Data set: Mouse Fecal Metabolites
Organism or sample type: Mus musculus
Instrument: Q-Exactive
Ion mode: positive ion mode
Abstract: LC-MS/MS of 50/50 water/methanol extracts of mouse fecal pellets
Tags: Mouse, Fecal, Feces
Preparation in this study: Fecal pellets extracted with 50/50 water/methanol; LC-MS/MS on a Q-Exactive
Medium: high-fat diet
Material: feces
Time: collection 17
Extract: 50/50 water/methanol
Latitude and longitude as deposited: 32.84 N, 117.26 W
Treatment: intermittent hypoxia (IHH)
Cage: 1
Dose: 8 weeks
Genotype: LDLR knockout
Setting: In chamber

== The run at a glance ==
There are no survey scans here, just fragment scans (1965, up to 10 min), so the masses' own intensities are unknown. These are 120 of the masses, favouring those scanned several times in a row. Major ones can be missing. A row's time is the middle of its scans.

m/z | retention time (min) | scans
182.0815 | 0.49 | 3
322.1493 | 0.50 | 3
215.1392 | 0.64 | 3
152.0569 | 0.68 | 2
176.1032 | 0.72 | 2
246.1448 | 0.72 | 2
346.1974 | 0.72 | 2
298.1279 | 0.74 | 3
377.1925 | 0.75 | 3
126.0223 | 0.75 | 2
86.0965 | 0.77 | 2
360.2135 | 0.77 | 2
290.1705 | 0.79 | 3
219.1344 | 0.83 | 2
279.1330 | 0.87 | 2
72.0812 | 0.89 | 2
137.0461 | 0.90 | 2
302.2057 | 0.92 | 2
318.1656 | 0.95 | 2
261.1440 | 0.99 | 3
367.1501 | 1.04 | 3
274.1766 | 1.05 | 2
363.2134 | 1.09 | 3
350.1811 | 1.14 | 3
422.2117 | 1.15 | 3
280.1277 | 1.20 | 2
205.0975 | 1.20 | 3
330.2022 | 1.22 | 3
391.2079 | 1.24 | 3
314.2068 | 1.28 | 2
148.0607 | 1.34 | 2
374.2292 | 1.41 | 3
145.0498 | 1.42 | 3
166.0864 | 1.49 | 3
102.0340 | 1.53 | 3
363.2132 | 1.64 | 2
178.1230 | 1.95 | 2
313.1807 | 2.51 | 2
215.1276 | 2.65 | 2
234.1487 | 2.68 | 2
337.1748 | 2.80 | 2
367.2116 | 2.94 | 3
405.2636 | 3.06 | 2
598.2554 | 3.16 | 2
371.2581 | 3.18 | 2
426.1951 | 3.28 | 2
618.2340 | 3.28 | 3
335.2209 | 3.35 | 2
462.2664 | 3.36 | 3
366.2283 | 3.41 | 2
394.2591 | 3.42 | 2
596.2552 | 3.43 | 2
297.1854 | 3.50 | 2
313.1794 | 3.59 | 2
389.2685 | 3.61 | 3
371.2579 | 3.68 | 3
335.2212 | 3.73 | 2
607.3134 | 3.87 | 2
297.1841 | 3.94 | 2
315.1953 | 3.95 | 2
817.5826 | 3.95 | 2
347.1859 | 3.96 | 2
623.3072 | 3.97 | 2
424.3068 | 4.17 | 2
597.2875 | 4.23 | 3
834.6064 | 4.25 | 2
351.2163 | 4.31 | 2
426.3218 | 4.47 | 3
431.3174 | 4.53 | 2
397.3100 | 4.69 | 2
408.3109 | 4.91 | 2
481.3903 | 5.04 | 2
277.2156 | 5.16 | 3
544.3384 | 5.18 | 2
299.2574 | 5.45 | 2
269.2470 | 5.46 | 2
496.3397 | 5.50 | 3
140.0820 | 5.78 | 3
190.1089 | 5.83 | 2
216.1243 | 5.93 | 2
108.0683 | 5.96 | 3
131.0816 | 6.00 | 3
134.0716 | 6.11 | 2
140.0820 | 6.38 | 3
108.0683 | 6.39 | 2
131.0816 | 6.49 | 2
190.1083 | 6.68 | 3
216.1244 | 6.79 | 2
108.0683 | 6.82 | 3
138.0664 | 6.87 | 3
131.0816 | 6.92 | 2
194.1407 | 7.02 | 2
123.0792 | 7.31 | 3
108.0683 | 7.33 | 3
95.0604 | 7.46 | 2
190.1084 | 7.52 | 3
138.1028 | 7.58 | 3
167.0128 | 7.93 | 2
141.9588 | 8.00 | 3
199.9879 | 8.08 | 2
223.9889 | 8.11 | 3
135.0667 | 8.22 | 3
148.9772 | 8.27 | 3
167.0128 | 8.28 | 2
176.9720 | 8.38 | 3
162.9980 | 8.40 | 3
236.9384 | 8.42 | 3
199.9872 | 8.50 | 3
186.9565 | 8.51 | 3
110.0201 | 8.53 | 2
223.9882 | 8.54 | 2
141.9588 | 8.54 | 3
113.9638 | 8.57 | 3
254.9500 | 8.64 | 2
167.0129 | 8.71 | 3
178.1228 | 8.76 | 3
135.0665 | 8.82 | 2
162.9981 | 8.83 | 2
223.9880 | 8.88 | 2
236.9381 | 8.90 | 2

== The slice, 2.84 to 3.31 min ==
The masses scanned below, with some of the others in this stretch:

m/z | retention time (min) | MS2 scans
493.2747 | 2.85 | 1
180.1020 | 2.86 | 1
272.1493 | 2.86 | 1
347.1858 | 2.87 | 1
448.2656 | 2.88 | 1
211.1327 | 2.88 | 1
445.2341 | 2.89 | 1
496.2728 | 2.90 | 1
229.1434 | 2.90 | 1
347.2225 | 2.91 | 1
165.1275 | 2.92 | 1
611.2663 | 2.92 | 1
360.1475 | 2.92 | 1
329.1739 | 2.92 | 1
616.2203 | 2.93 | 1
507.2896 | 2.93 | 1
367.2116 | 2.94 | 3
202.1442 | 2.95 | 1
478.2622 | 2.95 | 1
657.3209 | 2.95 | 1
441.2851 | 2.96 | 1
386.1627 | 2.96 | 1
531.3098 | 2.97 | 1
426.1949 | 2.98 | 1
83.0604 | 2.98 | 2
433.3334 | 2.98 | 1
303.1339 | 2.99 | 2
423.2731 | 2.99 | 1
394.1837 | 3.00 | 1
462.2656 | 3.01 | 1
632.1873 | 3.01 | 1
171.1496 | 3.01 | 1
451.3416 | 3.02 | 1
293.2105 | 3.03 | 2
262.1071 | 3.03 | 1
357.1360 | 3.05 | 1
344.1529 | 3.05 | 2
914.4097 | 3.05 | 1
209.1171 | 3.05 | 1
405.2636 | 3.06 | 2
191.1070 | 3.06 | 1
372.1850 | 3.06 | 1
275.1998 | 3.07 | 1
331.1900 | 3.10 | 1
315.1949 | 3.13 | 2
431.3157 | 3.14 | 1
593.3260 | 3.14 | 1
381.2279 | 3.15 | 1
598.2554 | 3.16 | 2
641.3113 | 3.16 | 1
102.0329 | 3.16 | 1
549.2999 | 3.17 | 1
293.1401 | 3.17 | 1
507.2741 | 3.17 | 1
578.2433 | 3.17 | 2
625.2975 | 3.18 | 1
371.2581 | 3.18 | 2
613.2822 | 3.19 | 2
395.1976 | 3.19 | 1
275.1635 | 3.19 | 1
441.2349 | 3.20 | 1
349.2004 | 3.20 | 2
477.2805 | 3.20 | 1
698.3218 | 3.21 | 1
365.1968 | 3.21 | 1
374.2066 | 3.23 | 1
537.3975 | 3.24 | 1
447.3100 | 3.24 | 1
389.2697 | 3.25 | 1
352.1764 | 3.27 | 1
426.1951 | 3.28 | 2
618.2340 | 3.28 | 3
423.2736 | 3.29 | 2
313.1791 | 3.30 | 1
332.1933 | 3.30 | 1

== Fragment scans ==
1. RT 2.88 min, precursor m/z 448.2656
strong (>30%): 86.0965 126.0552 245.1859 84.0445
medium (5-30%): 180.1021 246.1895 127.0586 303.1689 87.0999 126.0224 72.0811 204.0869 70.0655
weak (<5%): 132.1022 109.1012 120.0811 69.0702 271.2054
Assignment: Losses from the precursor: C8H13NO5 to 245.1859. Small ions: 86.0965 C5H12N+, 84.0445 C4H6NO+, 72.0811 C4H10N+, 70.0655 C4H8N+. Possible markers: 86.0965 (leucine or isoleucine immonium), 84.0445 (glutamate or glutamine fragment). Formula candidates: C20H38N3O8+ 0.10.

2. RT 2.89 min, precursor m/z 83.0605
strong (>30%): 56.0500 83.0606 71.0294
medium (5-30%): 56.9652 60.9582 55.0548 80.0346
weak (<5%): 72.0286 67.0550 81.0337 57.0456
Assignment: Losses from the precursor: HCN to 56.0500. The ion is C4H7N2+. A better scan would help confirm this.

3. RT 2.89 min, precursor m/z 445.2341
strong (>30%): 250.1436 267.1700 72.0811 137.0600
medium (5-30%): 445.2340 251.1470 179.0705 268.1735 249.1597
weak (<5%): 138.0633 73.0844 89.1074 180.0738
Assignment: Tentatively JBIR-94, COc1cc(CCC(=O)NCCCCNC(=O)CCc2ccc(O)c(OC)c2)ccc1O (C24H32N2O6, [M+H]+). Likely class: Phenols.
Structure candidates for C24H32N2O6 [M+H]+, most likely first: 0.70 JBIR-94, COc1cc(CCC(=O)NCCCCNC(=O)CCc2ccc(O)c(OC)c2)ccc1O | 0.30 not listed

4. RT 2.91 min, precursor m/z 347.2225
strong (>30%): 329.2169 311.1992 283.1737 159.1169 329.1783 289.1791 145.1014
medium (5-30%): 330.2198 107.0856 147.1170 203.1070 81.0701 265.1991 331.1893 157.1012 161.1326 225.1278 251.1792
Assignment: Likely formula C21H30O4 ([M+H]+, ion C21H31O4+).

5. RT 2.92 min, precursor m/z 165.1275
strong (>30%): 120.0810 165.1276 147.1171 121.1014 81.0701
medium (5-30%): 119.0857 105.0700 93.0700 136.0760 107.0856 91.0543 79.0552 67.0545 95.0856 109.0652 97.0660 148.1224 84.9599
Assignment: Losses from the precursor: H2O to 147.1171, C2H6O to 119.0857, C4H8 to 109.0652, C5H8 to 97.0660. Small ions: 147.1171 C11H15+, 121.1014 C9H13+, 120.0810 C8H10N+, 119.0857 C9H11+, 81.0701 C6H9+. Possible markers: 120.0810 (phenylalanine immonium).

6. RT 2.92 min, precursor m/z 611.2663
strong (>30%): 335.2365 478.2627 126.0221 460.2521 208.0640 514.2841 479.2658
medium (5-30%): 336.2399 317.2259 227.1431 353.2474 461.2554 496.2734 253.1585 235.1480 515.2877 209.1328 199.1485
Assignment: Likely formula C26H43NO10S2 ([M+NH4]+, ion C26H47N2O10S2+).

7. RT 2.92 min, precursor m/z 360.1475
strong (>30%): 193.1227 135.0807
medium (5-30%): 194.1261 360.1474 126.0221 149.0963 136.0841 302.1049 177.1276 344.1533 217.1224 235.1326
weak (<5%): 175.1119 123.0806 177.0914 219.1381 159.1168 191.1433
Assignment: Likely formula C16H25NO6S ([M+H]+, ion C16H26NO6S+). A better scan would help confirm this.
Structure candidates for C16H25NO6S [M+H]+, most likely first: 0.14 COc1cc(CCCCCCC(=O)NCCS(=O)(=O)O)ccc1O (in silico) | 0.86 not listed

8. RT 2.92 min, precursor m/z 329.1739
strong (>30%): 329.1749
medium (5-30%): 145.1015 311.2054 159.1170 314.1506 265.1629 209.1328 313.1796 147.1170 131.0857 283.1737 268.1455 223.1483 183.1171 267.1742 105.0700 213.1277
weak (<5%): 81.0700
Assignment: Losses from the precursor: C6H10O4 to 183.1171. Best ion formula, uncertain: C20H25O4+. A better scan would help confirm this.
Structure candidates for C20H24O4 [M+H]+, most likely first: 0.19 Crocetin, CC(C=CC=C(C)C(=O)O)=CC=CC=C(C)C=CC=C(C)C(=O)O | 0.81 not listed

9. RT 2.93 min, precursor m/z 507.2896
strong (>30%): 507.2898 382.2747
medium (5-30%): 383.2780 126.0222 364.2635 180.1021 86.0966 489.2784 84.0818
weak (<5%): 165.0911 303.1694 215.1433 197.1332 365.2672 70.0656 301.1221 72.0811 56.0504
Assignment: Losses from the precursor: H2O to 489.2784. Small ions: 86.0966 C5H12N+, 84.0818 C5H10N+, 72.0811 C4H10N+, 70.0656 C4H8N+, 56.0504 C3H6N+. Formula candidates: C27H43N2O5S+ 0.36; C23H43N2O10+ 0.18.

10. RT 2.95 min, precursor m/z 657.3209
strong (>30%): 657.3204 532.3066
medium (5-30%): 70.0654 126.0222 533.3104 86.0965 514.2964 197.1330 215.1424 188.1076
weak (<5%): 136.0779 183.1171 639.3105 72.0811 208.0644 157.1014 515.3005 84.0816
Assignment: Small ions: 157.1014 C12H13+, 86.0965 C5H12N+, 84.0816 C5H10N+, 72.0811 C4H10N+, 70.0654 C4H8N+. Possible markers: 86.0965 (leucine or isoleucine immonium), 70.0654 (proline immonium). Formula candidates: C31H49N2O13+ 0.17.

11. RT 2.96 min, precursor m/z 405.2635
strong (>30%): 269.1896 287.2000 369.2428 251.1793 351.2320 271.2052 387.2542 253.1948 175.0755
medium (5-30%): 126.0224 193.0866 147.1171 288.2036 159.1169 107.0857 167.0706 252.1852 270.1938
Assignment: Losses from the precursor: H2O to 387.2542, 2 H2O to 369.2428, 3 H2O to 351.2320. Small ions: 159.1169 C12H15+, 147.1171 C11H15+, 107.0857 C8H11+.

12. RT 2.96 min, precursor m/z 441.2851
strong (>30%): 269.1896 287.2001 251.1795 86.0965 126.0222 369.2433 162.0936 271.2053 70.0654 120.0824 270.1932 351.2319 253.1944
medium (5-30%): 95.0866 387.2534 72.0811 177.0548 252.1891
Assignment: Losses from the precursor: 3 H2O to 387.2534. Small ions: 95.0866 C7H11+, 86.0965 C5H12N+, 72.0811 C4H10N+, 70.0654 C4H8N+. Possible markers: 86.0965 (leucine or isoleucine immonium), 70.0654 (proline immonium).

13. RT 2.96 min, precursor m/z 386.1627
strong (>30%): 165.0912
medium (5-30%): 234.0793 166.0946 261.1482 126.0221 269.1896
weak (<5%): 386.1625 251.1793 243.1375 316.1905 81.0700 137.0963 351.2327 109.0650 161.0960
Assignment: Tentatively alpha-CEHC taurine, Cc1c(C)c2c(c(C)c1O)CCC(C)(CCC(=O)NCCS(=O)(=O)O)O2 (C18H27NO6S, [M+H]+).
Structure candidates for C18H27NO6S [M+H]+, most likely first: 0.68 alpha-CEHC taurine, Cc1c(C)c2c(c(C)c1O)CCC(C)(CCC(=O)NCCS(=O)(=O)O)O2 | 0.32 not listed

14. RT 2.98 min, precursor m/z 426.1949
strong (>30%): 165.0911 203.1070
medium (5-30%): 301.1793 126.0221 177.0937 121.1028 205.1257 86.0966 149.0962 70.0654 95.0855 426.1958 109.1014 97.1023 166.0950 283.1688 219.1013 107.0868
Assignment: Best ion formula, uncertain: C21H32NO6S+.

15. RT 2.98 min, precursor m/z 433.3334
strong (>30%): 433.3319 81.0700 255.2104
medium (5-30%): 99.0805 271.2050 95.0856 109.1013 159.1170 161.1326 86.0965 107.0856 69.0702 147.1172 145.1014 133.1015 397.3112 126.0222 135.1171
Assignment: Losses from the precursor: 2 H2O to 397.3112. Small ions: 161.1326 C12H17+, 159.1170 C12H15+, 109.1013 C8H13+, 95.0856 C7H11+, 81.0700 C6H9+.

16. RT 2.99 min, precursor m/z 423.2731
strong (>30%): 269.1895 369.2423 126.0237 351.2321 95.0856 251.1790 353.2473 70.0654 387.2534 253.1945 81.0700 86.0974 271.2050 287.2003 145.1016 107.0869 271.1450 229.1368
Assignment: Losses from the precursor: 2 H2O to 387.2534, 3 H2O to 369.2423. Small ions: 145.1016 C11H13+, 95.0856 C7H11+, 86.0974 C5H12N+, 81.0700 C6H9+, 70.0654 C4H8N+. Possible markers: 86.0974 (leucine or isoleucine immonium), 70.0654 (proline immonium).

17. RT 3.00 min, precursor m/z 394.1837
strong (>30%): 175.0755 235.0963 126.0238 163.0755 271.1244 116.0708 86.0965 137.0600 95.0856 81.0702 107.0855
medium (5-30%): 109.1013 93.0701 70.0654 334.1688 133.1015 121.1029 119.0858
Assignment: Best ion formula, uncertain: C18H29NNaO7+. This ion alone may not settle the call.

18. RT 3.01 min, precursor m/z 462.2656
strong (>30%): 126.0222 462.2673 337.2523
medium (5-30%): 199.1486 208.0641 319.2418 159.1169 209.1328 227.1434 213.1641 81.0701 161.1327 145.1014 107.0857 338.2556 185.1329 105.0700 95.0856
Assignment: Best ion formula, uncertain: C26H40NO4S+.

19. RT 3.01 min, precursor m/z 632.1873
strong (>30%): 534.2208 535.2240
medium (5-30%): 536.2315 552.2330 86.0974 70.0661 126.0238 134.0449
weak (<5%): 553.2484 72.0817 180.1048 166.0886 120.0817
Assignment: Losses from the precursor: SO3 to 552.2330. Small ions: 86.0974 C5H12N+, 70.0661 C4H8N+.

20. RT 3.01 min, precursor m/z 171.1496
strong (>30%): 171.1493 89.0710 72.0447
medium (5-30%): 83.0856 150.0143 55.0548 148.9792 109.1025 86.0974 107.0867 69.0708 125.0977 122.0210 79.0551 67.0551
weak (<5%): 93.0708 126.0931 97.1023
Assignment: Tentatively 3-Cyclohexyl-1,1-dimethylurea, CN(C)C(=O)NC1CCCCC1 (C9H18N2O, [M+H]+).
Structure candidates for C9H18N2O [M+H]+, most likely first: 0.61 3-Cyclohexyl-1,1-dimethylurea, CN(C)C(=O)NC1CCCCC1 | 0.39 not listed

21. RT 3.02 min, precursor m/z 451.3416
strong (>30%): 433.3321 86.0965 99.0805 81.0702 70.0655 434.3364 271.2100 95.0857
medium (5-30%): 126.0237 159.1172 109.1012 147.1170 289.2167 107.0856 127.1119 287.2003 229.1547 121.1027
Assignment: Losses from the precursor: H2O to 433.3321. Small ions: 159.1172 C12H15+, 95.0857 C7H11+, 86.0965 C5H12N+, 81.0702 C6H9+, 70.0655 C4H8N+. Possible markers: 86.0965 (leucine or isoleucine immonium), 70.0655 (proline immonium).

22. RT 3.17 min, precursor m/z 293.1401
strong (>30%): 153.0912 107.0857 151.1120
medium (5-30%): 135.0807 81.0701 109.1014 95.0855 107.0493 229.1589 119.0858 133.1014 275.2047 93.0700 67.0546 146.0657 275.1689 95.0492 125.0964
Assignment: Best ion formula, uncertain: C16H21O5+. A better scan would help confirm this.

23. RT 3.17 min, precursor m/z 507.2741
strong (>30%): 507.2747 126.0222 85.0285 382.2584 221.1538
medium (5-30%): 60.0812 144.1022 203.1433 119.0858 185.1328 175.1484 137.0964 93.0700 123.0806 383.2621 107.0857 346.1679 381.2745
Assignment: Likely formula C23H42N2O8S ([M+H]+, ion C23H43N2O8S+).
Structure candidates for C23H42N2O8S [M+H]+, most likely first: 0.11 C[N+](C)(C)CC(CC(=O)[O-])OC(=O)CCCCCCCC=CCCCC(=O)NCCS(=O)(=O)O (in silico) | 0.89 not listed

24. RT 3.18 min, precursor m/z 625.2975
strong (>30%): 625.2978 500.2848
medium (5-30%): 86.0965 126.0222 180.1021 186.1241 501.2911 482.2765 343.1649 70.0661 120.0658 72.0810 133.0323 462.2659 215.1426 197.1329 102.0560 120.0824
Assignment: Small ions: 120.0658 C4H10NO3+, 102.0560 C4H8NO2+, 86.0965 C5H12N+, 72.0810 C4H10N+, 70.0661 C4H8N+. Possible markers: 86.0965 (leucine or isoleucine immonium), 70.0661 (proline immonium).

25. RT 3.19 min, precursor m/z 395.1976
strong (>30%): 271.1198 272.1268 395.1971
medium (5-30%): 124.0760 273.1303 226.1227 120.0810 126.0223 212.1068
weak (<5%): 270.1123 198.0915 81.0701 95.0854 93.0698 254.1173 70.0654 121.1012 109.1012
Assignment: Best ion formula, uncertain: C23H27N2O4+.

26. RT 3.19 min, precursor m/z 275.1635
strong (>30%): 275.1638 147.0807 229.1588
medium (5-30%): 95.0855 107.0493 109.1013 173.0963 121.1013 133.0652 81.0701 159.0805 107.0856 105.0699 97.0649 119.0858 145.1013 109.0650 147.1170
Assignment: Losses from the precursor: CH2O2 to 229.1588. Tentatively Podocarpic acid, CC1(C(=O)O)CCCC2(C)c3cc(O)ccc3CCC12 (C17H22O3, [M+H]+).
Structure candidates for C17H22O3 [M+H]+, most likely first: 0.55 Podocarpic acid, CC1(C(=O)O)CCCC2(C)c3cc(O)ccc3CCC12 | 0.16 13-Hydroxy-8,11,13-podocarpatrien-18-oic acid, CC1(C(=O)O)CCCC2(C)c3ccc(O)cc3CCC12 | 0.29 not listed

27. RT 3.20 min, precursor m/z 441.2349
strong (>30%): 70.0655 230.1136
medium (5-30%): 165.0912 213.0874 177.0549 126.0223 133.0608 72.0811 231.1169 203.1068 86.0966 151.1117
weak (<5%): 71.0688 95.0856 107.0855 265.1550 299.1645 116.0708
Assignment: Likely formula C20H32N4O7 ([M+H]+, ion C20H33N4O7+).

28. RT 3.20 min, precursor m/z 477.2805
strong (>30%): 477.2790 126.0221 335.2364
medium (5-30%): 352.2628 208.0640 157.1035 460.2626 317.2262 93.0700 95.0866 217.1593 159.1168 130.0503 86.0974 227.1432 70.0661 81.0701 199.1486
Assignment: Small ions: 159.1168 C12H15+, 130.0503 C5H8NO3+, 95.0866 C7H11+, 93.0700 C7H9+, 86.0974 C5H12N+. Possible markers: 86.0974 (leucine or isoleucine immonium). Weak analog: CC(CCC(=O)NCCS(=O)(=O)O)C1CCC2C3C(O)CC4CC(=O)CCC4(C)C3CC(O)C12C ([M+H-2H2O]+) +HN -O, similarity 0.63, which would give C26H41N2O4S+.

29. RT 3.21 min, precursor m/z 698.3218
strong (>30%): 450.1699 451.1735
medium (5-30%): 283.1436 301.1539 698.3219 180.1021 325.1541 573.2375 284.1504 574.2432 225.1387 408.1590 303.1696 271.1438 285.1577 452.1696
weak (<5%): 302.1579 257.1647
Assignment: Likely formula C35H47N5O8S ([M+H]+, ion C35H48N5O8S+). Likely class: Tetrapyrroles and derivatives.

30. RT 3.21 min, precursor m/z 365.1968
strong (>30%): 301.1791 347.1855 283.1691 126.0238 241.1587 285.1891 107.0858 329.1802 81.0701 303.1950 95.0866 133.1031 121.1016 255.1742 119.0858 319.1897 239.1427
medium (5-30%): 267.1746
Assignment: Losses from the precursor: H2O to 347.1855, CH2O2 to 319.1897, CH2O2 + H2O to 301.1791. Small ions: 121.1016 C9H13+, 119.0858 C9H11+, 107.0858 C8H11+, 95.0866 C7H11+, 81.0701 C6H9+.

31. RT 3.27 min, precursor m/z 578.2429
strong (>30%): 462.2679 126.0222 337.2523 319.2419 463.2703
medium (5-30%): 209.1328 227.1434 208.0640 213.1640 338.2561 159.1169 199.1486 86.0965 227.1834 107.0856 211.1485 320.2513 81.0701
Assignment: Tentatively 3-Sulfocholyltaurine, CC(CCC(=O)NCCS(=O)(=O)O)C1CCC2C3C(O)CC4CC(OS(=O)(=O)O)CCC4(C)C3CC(O)C12C or a related isomer (C26H45NO10S2, [M+H-H2O]+).
Structure candidates, most likely first: 0.20 3-Sulfocholyltaurine, CC(CCC(=O)NCCS(=O)(=O)O)C1CCC2C3C(O)CC4CC(OS(=O)(=O)O)CCC4(C)C3CC(O)C12C as [M+H-H2O]+ | 0.07 CC(CCC(=O)NCCS(=O)(=O)O)C1CCC2C3C(OS(=O)(=O)O)CC4CC(O)CCC4(C)C3CC(O)C12C as [M+H-H2O]+ | 0.06 CC(CCC(=O)NCCS(=O)(=O)O)C1CCC2C3C(O)C=C4CC(OS(=O)(=O)O)CCC4(C)C3CCC12C as [M+H]+ | 0.67 not listed

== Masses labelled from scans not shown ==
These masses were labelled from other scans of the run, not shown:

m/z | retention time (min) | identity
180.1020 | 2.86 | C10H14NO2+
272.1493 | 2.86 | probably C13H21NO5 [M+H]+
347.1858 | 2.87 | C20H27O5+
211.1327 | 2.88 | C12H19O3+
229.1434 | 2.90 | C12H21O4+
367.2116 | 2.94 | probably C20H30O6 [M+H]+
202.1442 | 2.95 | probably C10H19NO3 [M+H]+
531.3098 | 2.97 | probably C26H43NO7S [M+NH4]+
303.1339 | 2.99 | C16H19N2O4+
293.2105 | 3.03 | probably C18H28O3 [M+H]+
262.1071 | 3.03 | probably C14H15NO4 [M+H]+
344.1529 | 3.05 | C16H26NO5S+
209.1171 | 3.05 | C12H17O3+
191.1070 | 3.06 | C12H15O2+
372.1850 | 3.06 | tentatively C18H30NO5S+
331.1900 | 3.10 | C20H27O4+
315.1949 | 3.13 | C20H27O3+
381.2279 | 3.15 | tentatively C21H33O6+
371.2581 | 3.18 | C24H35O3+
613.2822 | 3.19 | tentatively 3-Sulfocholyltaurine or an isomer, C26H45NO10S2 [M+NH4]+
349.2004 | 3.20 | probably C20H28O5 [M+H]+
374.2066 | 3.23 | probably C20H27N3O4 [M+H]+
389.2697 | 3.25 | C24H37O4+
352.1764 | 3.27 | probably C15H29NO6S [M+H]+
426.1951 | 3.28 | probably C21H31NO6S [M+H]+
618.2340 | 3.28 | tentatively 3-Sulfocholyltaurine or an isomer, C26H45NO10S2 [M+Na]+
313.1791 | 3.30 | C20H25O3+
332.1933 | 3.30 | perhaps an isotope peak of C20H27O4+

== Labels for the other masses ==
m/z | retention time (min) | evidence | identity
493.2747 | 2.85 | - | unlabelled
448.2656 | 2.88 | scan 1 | unlabelled
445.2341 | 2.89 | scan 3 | tentatively JBIR-94, C24H32N2O6 [M+H]+
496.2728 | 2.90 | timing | probably [M+H-H2O]+ of the molecule that gives 531.3098 (C26H43NO7S)
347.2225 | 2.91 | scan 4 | probably C21H30O4 [M+H]+
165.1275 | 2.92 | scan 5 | unlabelled
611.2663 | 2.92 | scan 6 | probably C26H43NO10S2 [M+NH4]+
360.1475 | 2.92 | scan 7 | probably C16H25NO6S [M+H]+
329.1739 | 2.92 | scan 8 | tentatively C20H25O4+
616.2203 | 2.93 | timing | probably [M+Na]+ of the molecule that gives 611.2663 (C26H43NO10S2)
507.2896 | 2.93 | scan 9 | unlabelled
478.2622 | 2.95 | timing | probably [M+H-2H2O]+ of the molecule that gives 531.3098 (C26H43NO7S)
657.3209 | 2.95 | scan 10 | unlabelled
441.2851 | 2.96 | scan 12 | unlabelled
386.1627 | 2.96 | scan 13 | tentatively alpha-CEHC taurine, C18H27NO6S [M+H]+
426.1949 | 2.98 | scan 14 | tentatively C21H32NO6S+
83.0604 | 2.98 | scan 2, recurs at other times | probably C4H7N2+ (perhaps background, or a peak's tail)
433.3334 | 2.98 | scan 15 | unlabelled
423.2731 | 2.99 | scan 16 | unlabelled
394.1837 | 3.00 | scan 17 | tentatively C18H29NNaO7+
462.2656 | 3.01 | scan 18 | tentatively C26H40NO4S+
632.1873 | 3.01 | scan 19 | unlabelled
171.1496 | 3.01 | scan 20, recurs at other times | tentatively 3-Cyclohexyl-1,1-dimethylurea, C9H18N2O [M+H]+ (perhaps background, or a peak's tail)
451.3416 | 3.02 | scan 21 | unlabelled
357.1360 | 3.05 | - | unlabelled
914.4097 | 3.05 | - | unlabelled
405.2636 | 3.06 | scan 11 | unlabelled
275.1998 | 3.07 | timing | probably [M+H-H2O]+ of the molecule that gives 293.2105 (C18H28O3)
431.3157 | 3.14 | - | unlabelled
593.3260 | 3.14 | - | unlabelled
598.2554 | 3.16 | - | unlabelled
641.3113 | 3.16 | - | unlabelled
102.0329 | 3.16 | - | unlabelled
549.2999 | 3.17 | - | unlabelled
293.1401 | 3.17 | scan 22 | tentatively C16H21O5+
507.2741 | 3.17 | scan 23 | probably C23H42N2O8S [M+H]+
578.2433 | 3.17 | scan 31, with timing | probably [M+H-H2O]+ of the molecule that gives 613.2822 (tentatively 3-Sulfocholyltaurine or an isomer)
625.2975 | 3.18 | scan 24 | unlabelled
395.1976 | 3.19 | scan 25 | tentatively C23H27N2O4+
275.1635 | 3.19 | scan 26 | tentatively Podocarpic acid, C17H22O3 [M+H]+
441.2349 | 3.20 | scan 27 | probably C20H32N4O7 [M+H]+
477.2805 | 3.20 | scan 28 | unlabelled
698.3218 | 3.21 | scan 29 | probably C35H47N5O8S [M+H]+
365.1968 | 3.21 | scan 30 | unlabelled
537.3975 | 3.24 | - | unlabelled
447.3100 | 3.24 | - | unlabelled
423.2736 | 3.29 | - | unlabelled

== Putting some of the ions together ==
- At 2.92 min, 2 masses probably come from one molecule, C26H43NO10S2: 611.2663 [M+NH4]+ and 616.2203 [M+Na]+.
- At 2.97 min, 3 masses probably come from one molecule, C26H43NO7S: 531.3098 [M+NH4]+, 496.2728 [M+H-H2O]+ and 478.2622 [M+H-2H2O]+.
- At 3.03 min, 2 masses probably come from one molecule, C18H28O3: 293.2105 [M+H]+ and 275.1998 [M+H-H2O]+.
- At 3.19 min, 2 masses probably come from one molecule, tentatively 3-Sulfocholyltaurine or an isomer (C26H45NO10S2): 613.2822 [M+NH4]+ and 578.2433 [M+H-H2O]+.